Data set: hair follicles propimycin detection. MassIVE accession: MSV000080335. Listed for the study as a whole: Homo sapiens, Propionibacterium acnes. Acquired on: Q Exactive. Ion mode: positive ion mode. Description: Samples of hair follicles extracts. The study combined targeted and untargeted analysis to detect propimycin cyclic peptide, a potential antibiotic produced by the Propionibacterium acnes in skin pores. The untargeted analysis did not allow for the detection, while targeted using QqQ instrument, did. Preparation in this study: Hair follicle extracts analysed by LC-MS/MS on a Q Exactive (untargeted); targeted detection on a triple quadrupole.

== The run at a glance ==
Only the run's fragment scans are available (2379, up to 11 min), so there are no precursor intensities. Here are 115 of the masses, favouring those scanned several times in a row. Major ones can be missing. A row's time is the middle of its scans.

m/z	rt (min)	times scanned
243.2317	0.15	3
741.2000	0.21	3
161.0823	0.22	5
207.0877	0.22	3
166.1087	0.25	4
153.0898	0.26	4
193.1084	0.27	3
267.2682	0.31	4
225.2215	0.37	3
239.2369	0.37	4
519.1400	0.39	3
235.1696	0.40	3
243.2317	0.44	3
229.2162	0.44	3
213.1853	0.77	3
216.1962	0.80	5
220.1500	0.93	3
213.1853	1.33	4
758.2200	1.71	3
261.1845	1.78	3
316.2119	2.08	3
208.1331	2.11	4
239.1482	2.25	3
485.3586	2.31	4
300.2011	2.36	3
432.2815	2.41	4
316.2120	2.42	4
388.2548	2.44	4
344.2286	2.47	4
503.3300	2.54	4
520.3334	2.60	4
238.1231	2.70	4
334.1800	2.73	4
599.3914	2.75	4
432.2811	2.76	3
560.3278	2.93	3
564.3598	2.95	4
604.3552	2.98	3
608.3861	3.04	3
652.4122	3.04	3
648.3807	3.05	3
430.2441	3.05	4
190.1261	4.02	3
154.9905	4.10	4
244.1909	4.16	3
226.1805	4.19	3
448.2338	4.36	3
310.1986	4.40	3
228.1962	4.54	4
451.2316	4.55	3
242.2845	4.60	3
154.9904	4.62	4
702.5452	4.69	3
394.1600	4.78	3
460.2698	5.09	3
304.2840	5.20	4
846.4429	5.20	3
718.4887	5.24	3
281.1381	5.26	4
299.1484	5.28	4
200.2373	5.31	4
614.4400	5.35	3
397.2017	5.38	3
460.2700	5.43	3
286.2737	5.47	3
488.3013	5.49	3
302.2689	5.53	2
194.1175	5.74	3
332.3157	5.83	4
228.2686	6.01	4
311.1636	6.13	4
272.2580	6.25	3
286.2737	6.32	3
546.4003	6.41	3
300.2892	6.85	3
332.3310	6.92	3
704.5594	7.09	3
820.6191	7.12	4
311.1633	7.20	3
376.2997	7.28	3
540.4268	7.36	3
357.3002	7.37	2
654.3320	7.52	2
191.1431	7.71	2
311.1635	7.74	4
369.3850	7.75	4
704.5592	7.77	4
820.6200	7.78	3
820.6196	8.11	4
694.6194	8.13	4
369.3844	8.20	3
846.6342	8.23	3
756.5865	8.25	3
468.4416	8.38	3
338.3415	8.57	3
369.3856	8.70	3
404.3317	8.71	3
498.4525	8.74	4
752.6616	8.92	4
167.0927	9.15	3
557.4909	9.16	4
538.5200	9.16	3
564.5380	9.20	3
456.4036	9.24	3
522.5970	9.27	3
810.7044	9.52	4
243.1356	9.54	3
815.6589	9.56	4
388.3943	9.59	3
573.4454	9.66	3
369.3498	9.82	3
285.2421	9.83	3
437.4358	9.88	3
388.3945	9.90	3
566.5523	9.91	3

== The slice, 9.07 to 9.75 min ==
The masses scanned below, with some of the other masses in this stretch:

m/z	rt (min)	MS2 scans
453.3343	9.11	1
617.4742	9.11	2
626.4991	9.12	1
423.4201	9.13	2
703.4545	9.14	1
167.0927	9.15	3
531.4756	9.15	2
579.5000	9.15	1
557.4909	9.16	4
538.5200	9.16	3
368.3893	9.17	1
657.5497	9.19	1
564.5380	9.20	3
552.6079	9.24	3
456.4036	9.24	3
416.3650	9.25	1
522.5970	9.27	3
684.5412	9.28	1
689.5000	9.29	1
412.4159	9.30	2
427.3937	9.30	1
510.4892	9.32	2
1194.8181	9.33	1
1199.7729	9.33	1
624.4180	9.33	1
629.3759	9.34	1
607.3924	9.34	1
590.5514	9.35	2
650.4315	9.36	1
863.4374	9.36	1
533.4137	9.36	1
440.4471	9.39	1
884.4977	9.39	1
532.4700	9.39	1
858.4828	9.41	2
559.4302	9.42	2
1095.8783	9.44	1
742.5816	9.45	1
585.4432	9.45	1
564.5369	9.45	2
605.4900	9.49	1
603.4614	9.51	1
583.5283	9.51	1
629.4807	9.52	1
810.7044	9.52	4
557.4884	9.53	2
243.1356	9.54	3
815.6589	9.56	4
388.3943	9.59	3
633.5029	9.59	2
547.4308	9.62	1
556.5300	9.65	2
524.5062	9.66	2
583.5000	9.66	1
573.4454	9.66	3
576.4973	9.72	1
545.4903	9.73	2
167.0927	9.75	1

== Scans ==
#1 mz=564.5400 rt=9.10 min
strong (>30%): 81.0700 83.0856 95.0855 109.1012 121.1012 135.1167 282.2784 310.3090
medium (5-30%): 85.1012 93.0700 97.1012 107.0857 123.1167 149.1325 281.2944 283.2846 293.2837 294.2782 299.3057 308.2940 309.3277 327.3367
By mass alone: 149.1325 C11H17+, 135.1167 C10H15+, 123.1167 C9H15+, 121.1012 C9H13+, 109.1012 C8H13+, 107.0857 C8H11+, 97.1012 C7H13+, 95.0855 C7H11+, 93.0700 C7H9+, 85.1012 C6H13+, 83.0856 C6H11+, 81.0700 C6H9+. No formula scored well. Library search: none.

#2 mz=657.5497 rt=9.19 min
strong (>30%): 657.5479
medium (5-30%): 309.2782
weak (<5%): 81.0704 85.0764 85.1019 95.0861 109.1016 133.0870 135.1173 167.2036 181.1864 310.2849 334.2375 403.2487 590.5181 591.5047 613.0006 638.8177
By mass alone: 135.1173 C10H15+, 109.1016 C8H13+, 95.0861 C7H11+, 85.1019 C6H13+, 85.0764 C4H9N2+, 81.0704 C6H9+. No formula scored well. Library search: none.

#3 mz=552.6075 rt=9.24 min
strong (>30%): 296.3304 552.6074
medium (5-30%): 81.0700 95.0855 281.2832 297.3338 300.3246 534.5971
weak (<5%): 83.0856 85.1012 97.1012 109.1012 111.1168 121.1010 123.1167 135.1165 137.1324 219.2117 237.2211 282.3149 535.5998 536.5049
Ion formula probably C37H78NO+. (p = 0.80).
Peaks: m/z 81.0700 C6H9+; m/z 83.0856 C6H11+; m/z 95.0855 C7H11+; m/z 97.1012 C7H13+; m/z 109.1012 C8H13+; m/z 123.1167 C9H15+; m/z 281.2832 C19H37O+; m/z 296.3304 C20H42N+; m/z 300.3246 C19H42NO+; m/z 534.5971 C37H76N+ (loss of H2O); m/z 552.6074 C37H78NO+ precursor
Possible structures for C37H77NO [M+H]+ (probability): CCCCCCCCCCCCCCCCCCC(CCCCCCCCCCCCCCCCCC)NO (0.14); none of these (0.86)

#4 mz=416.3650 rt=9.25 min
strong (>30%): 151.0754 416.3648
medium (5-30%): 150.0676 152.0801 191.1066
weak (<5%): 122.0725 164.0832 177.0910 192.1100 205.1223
Ranked ion formulas (unconfirmed): C24H51NO2P+, score 0.15. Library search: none.

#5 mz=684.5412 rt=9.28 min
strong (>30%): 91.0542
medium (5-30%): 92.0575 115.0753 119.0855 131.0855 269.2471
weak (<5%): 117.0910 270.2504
By mass alone: 131.0855 C10H11+, 119.0855 C9H11+, 91.0542 C7H7+. No formula scored well. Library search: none.

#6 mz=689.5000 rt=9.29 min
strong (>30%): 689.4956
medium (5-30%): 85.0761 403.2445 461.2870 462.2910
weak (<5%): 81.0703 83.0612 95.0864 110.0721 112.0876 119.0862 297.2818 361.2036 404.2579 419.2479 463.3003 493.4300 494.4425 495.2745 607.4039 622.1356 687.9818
By mass alone: 119.0862 C9H11+, 95.0864 C7H11+, 85.0761 C4H9N2+, 83.0612 C4H7N2+. No formula scored well. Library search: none.

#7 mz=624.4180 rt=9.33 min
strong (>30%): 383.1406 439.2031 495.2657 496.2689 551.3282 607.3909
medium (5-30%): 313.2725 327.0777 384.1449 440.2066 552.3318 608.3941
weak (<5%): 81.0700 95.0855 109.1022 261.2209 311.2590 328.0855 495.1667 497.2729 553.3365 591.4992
Ion formula probably C38H59NO4P+. (p = 0.64).
Peaks: m/z 81.0700 C6H9+; m/z 327.0777 C18H16O4P+; m/z 383.1406 C22H24O4P+; m/z 439.2031 C26H32O4P+; m/z 495.2657 C30H40O4P+; m/z 551.3282 C34H48O4P+ (loss of C4H11N); m/z 607.3909 C38H56O4P+ (loss of NH3)
Possible structures for C38H55O4P [M+NH4]+ (probability): CC(C)(C)c1ccc(OP(=O)(Oc2ccc(C(C)(C)C)cc2C(C)(C)C)Oc2ccc(C(C)(C)C)cc2C(C)(C)C)cc1 (in silico) (0.17); none of these (0.83)

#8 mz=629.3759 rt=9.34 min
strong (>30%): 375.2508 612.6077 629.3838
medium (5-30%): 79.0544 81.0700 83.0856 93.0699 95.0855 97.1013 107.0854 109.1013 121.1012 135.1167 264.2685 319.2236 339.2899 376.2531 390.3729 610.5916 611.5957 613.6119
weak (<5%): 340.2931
By mass alone: 135.1167 C10H15+, 121.1012 C9H13+, 109.1013 C8H13+, 107.0854 C8H11+, 97.1013 C7H13+, 95.0855 C7H11+, 93.0699 C7H9+, 83.0856 C6H11+, 81.0700 C6H9+, 79.0544 C6H7+. No formula scored well. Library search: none.

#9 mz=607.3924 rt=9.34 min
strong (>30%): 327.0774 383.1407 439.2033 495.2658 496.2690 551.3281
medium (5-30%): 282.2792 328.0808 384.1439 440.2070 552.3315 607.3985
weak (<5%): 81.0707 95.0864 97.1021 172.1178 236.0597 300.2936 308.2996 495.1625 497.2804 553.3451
Likely formula C38H55O4P ([M+H]+, ion C38H56O4P+). (p = 0.84). Likely class: Organic phosphoric acids and derivatives.
Peaks: m/z 95.0864 C7H11+; m/z 327.0774 C18H16O4P+; m/z 383.1407 C22H24O4P+; m/z 439.2033 C26H32O4P+; m/z 495.2658 C30H40O4P+; m/z 551.3281 C34H48O4P+ (loss of C4H8); m/z 607.3985 C38H56O4P+ precursor
Possible structures for C38H55O4P [M+H]+ (probability): CC(C)(C)c1ccc(OP(=O)(Oc2ccc(C(C)(C)C)cc2C(C)(C)C)Oc2ccc(C(C)(C)C)cc2C(C)(C)C)cc1 (in silico) (0.20); none of these (0.80)

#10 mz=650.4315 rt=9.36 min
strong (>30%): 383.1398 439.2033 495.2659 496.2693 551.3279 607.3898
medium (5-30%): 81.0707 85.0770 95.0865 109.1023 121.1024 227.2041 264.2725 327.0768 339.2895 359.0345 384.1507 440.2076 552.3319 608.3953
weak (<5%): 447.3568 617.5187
By mass alone: 109.1023 C8H13+, 95.0865 C7H11+, 85.0770 C4H9N2+, 81.0707 C6H9+. No formula scored well. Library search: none.

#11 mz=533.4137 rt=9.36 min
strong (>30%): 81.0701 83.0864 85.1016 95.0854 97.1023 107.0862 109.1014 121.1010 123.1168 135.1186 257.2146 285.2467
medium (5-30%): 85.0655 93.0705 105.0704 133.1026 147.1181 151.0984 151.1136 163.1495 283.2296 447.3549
By mass alone: 123.1168 C9H15+, 121.1010 C9H13+, 109.1014 C8H13+, 107.0862 C8H11+, 105.0704 C8H9+, 97.1023 C7H13+, 95.0854 C7H11+, 93.0705 C7H9+, 85.1016 C6H13+, 85.0655 C5H9O+, 83.0864 C6H11+, 81.0701 C6H9+. No formula scored well. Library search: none.

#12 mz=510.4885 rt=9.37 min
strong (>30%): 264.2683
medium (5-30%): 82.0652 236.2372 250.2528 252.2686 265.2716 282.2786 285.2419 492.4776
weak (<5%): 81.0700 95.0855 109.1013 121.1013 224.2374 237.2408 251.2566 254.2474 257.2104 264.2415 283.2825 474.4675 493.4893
The fragments point to ceramide: Cer 18:1;O2/14:0, C32H63NO3, [M+H]+.
Peaks: m/z 82.0652 C5H8N+; m/z 95.0855 C7H11+; m/z 236.2372 C16H30N+; m/z 250.2528 C17H32N+; m/z 252.2686 C17H34N+; m/z 264.2683 C18H34N+; m/z 282.2786 C18H36NO+; m/z 285.2419 C17H33O3+; m/z 492.4776 C32H62NO2+ (loss of H2O)

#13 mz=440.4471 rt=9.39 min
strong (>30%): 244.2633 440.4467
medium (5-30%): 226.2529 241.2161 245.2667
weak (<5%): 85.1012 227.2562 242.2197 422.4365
Likely formula C28H57NO2 ([M+H]+, ion C28H58NO2+). (p = 0.88).
Peaks: m/z 226.2529 C15H32N+; m/z 241.2161 C15H29O2+; m/z 244.2633 C15H34NO+; m/z 440.4467 C28H58NO2+ precursor
Possible structures for C28H57NO2 [M+H]+ (probability): CCCCCCCCCCCCCN(CCO)C(=O)CCCCCCCCCCCC (in silico) (0.15); none of these (0.85)

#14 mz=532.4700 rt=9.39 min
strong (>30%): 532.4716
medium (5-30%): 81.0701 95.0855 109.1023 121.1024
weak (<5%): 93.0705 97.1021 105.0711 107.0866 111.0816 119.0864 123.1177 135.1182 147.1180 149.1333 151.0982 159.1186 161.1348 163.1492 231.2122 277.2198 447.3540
Appears at about the same time as scan 12, and together they fit one molecule, C32H63NO3, as [M+H]+ there and [M+Na]+ here. Tentatively the lipid Cer 32:1;O2 (C32H63NO3, [M+Na]+). This ion alone may not settle the call. (p = 0.90).
Peaks: m/z 81.0701 C6H9+; m/z 93.0705 C7H9+; m/z 95.0855 C7H11+; m/z 97.1021 C7H13+; m/z 107.0866 C8H11+; m/z 109.1023 C8H13+; m/z 111.0816 C7H11O+; m/z 119.0864 C9H11+; m/z 123.1177 C9H15+; m/z 149.1333 C11H17+; m/z 151.0982 C9H13NO+•; m/z 163.1492 C12H19+; m/z 231.2122 C17H27+; m/z 532.4716 C32H63NNaO3+ precursor

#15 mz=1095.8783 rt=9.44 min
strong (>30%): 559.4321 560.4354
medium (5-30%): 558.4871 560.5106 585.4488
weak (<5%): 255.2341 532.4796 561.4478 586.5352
Ion formula probably C66H120NaO10+. This ion alone may not settle the call. Much of the strong signal is not assigned to this ion.

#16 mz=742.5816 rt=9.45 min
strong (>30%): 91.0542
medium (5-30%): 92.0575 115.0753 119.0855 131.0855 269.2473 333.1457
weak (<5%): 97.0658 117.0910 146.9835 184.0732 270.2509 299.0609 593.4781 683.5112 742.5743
By mass alone: 131.0855 C10H11+, 119.0855 C9H11+, 91.0542 C7H7+. No formula scored well. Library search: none.

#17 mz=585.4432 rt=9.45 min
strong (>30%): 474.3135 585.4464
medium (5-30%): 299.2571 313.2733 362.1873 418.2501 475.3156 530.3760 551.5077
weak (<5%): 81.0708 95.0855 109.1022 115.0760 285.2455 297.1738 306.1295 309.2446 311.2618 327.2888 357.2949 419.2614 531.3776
By mass alone: 109.1022 C8H13+, 95.0855 C7H11+, 81.0708 C6H9+. No formula scored well. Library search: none.

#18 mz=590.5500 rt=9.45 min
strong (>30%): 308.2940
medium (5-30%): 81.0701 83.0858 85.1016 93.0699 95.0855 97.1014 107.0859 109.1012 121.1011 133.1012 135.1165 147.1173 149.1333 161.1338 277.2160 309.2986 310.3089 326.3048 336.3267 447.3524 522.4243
Ion formula probably C38H72NO3+. (p = 0.76).
Peaks: m/z 81.0701 C6H9+; m/z 83.0858 C6H11+; m/z 85.1016 C6H13+; m/z 93.0699 C7H9+; m/z 95.0855 C7H11+; m/z 97.1014 C7H13+; m/z 107.0859 C8H11+; m/z 109.1012 C8H13+; m/z 121.1011 C9H13+; m/z 133.1012 C10H13+; m/z 135.1165 C10H15+; m/z 147.1173 C11H15+; m/z 149.1333 C11H17+; m/z 277.2160 C18H29O2+; m/z 308.2940 C20H38NO+; m/z 310.3089 C20H40NO+; m/z 326.3048 C20H40NO2+; m/z 336.3267 C22H42NO+

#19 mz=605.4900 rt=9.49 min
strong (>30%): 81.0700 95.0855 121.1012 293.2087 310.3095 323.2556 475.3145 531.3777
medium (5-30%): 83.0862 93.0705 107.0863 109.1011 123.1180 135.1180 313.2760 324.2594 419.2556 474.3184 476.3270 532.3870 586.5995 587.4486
By mass alone: 123.1180 C9H15+, 121.1012 C9H13+, 109.1011 C8H13+, 107.0863 C8H11+, 95.0855 C7H11+, 93.0705 C7H9+, 83.0862 C6H11+, 81.0700 C6H9+. No formula scored well. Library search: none.

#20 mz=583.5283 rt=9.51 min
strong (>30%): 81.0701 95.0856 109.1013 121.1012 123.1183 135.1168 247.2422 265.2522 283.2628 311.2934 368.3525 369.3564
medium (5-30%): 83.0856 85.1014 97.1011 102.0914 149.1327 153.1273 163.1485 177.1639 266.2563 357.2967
Ion formula probably C36H71O5+. (p = 0.55).
Peaks: m/z 81.0701 C6H9+; m/z 83.0856 C6H11+; m/z 85.1014 C6H13+; m/z 95.0856 C7H11+; m/z 97.1011 C7H13+; m/z 109.1013 C8H13+; m/z 121.1012 C9H13+; m/z 135.1168 C10H15+; m/z 149.1327 C11H17+; m/z 153.1273 C10H17O+; m/z 163.1485 C12H19+; m/z 177.1639 C13H21+; m/z 247.2422 C18H31+; m/z 265.2522 C18H33O+; m/z 283.2628 C18H35O2+; m/z 311.2934 C20H39O2+

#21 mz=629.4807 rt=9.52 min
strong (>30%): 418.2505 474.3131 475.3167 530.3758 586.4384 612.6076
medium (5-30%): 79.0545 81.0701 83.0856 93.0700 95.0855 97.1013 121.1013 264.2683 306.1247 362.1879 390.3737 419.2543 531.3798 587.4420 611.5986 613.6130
By mass alone: 121.1013 C9H13+, 97.1013 C7H13+, 95.0855 C7H11+, 93.0700 C7H9+, 83.0856 C6H11+, 81.0701 C6H9+, 79.0545 C6H7+. No formula scored well. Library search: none.

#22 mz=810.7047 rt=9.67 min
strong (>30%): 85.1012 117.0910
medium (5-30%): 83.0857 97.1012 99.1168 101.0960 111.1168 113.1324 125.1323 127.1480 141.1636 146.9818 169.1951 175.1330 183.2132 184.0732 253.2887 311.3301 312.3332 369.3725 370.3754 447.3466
Likely formula C45H92O10 ([M+NH4]+, ion C45H96NO10+). (p = 0.86).
Peaks: m/z 83.0857 C6H11+; m/z 85.1012 C6H13+; m/z 97.1012 C7H13+; m/z 99.1168 C7H15+; m/z 101.0960 C6H13O+; m/z 111.1168 C8H15+; m/z 113.1324 C8H17+; m/z 117.0910 C6H13O2+; m/z 125.1323 C9H17+; m/z 127.1480 C9H19+; m/z 141.1636 C10H21+; m/z 169.1951 C12H25+; m/z 175.1330 C9H19O3+; m/z 253.2887 C18H37+; m/z 311.3301 C21H43O+; m/z 369.3725 C24H49O2+
Possible structures for C45H92O10 [M+NH4]+ (probability): CCCCCCCCCCCCCCCCCCOCC(C)OCC(C)OCC(C)OCC(C)OCC(C)OCC(C)OCC(C)OCC(C)OCC(C)O (in silico) (0.15); CCCCCCCCCCCCCCCCCCOC(C)COC(C)COC(C)COC(C)COC(C)COC(C)COC(C)COC(C)COC(C)CO (0.08); none of these (0.77)

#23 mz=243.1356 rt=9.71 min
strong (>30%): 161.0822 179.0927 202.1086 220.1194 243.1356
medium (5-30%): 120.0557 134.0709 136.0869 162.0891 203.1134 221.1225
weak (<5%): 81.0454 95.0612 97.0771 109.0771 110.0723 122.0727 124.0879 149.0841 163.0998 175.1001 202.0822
The ion is C12H15N6+. This ion alone may not settle the call. (p = 0.97).
Peaks: m/z 120.0557 C6H6N3+; m/z 134.0709 C7H8N3+; m/z 136.0869 C7H10N3+; m/z 161.0822 C8H9N4+ (loss of C4H6N2); m/z 202.1086 C10H12N5+ (loss of C2H3N); m/z 243.1356 C12H15N6+ precursor

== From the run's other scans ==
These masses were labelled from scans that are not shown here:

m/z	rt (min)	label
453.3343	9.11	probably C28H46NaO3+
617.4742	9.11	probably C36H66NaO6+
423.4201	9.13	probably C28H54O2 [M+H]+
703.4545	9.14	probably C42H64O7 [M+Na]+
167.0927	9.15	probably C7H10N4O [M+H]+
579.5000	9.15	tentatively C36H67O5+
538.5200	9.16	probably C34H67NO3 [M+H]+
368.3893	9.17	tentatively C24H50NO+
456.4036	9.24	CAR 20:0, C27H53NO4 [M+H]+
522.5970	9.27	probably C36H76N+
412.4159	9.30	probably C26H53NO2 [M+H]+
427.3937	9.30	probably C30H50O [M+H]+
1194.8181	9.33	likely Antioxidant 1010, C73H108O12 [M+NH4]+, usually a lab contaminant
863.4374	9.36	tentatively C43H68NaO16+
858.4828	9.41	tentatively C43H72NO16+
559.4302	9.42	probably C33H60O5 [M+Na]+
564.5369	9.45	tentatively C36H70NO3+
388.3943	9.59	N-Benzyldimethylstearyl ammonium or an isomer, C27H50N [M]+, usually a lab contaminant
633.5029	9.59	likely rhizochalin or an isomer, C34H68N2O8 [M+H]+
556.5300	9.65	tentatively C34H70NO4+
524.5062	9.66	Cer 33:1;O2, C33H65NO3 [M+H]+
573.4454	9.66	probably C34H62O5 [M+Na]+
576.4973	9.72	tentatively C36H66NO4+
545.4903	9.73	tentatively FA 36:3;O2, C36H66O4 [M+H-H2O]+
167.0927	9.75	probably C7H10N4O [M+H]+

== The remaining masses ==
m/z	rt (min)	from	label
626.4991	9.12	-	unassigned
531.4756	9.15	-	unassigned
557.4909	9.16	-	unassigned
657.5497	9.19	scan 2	unassigned
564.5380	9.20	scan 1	unassigned
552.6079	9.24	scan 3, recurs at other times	tentatively C37H78NO+ (perhaps background, or a peak's tail)
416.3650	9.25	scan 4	unassigned
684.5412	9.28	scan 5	unassigned
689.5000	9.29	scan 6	unassigned
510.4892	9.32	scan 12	Cer 18:1;O2/14:0, C32H63NO3 [M+H]+
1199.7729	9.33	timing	probably [M+Na]+ of the molecule that gives 1194.8181 (likely Antioxidant 1010), usually a lab contaminant
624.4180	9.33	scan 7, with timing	probably [M+NH4]+ of the molecule that gives 607.3924 (C38H55O4P)
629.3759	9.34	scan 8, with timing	probably [M+Na]+ of the molecule that gives 607.3924 (C38H55O4P)
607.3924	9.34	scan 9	probably C38H55O4P [M+H]+
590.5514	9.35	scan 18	tentatively C38H72NO3+
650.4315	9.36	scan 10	unassigned
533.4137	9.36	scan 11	unassigned
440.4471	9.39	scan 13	probably C28H57NO2 [M+H]+
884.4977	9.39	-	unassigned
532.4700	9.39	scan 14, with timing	probably [M+Na]+ of the molecule that gives 510.4892 (Cer 18:1;O2/14:0)
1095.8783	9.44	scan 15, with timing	probably [2M+Na]+ of the molecule that gives 559.4302 (C33H60O5)
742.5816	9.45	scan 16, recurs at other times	unassigned (perhaps background, or a peak's tail)
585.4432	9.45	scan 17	unassigned
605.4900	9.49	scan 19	unassigned
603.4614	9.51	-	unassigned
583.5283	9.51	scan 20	tentatively C36H71O5+
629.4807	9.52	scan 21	unassigned
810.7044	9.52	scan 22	probably C45H92O10 [M+NH4]+
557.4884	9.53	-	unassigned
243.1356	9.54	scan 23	probably C12H15N6+
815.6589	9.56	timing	probably [M+Na]+ of the molecule that gives 810.7044 (C45H92O10)
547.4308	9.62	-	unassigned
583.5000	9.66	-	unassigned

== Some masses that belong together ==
- At 9.32 min, 2 masses probably come from one molecule, Cer 18:1;O2/14:0 (C32H63NO3): 510.4892 [M+H]+ and 532.4700 [M+Na]+.
- At 9.33 min, 2 masses probably come from one molecule, likely Antioxidant 1010 (C73H108O12), usually a lab contaminant: 1194.8181 [M+NH4]+ and 1199.7729 [M+Na]+.
- At 9.34 min, 3 masses probably come from one molecule, C38H55O4P: 607.3924 [M+H]+, 629.3759 [M+Na]+ and 624.4180 [M+NH4]+.
- At 9.42 min, 2 masses probably come from one molecule, C33H60O5: 559.4302 [M+Na]+ and 1095.8783 [2M+Na]+.
- At 9.52 min, 2 masses probably come from one molecule, C45H92O10: 810.7044 [M+NH4]+ and 815.6589 [M+Na]+.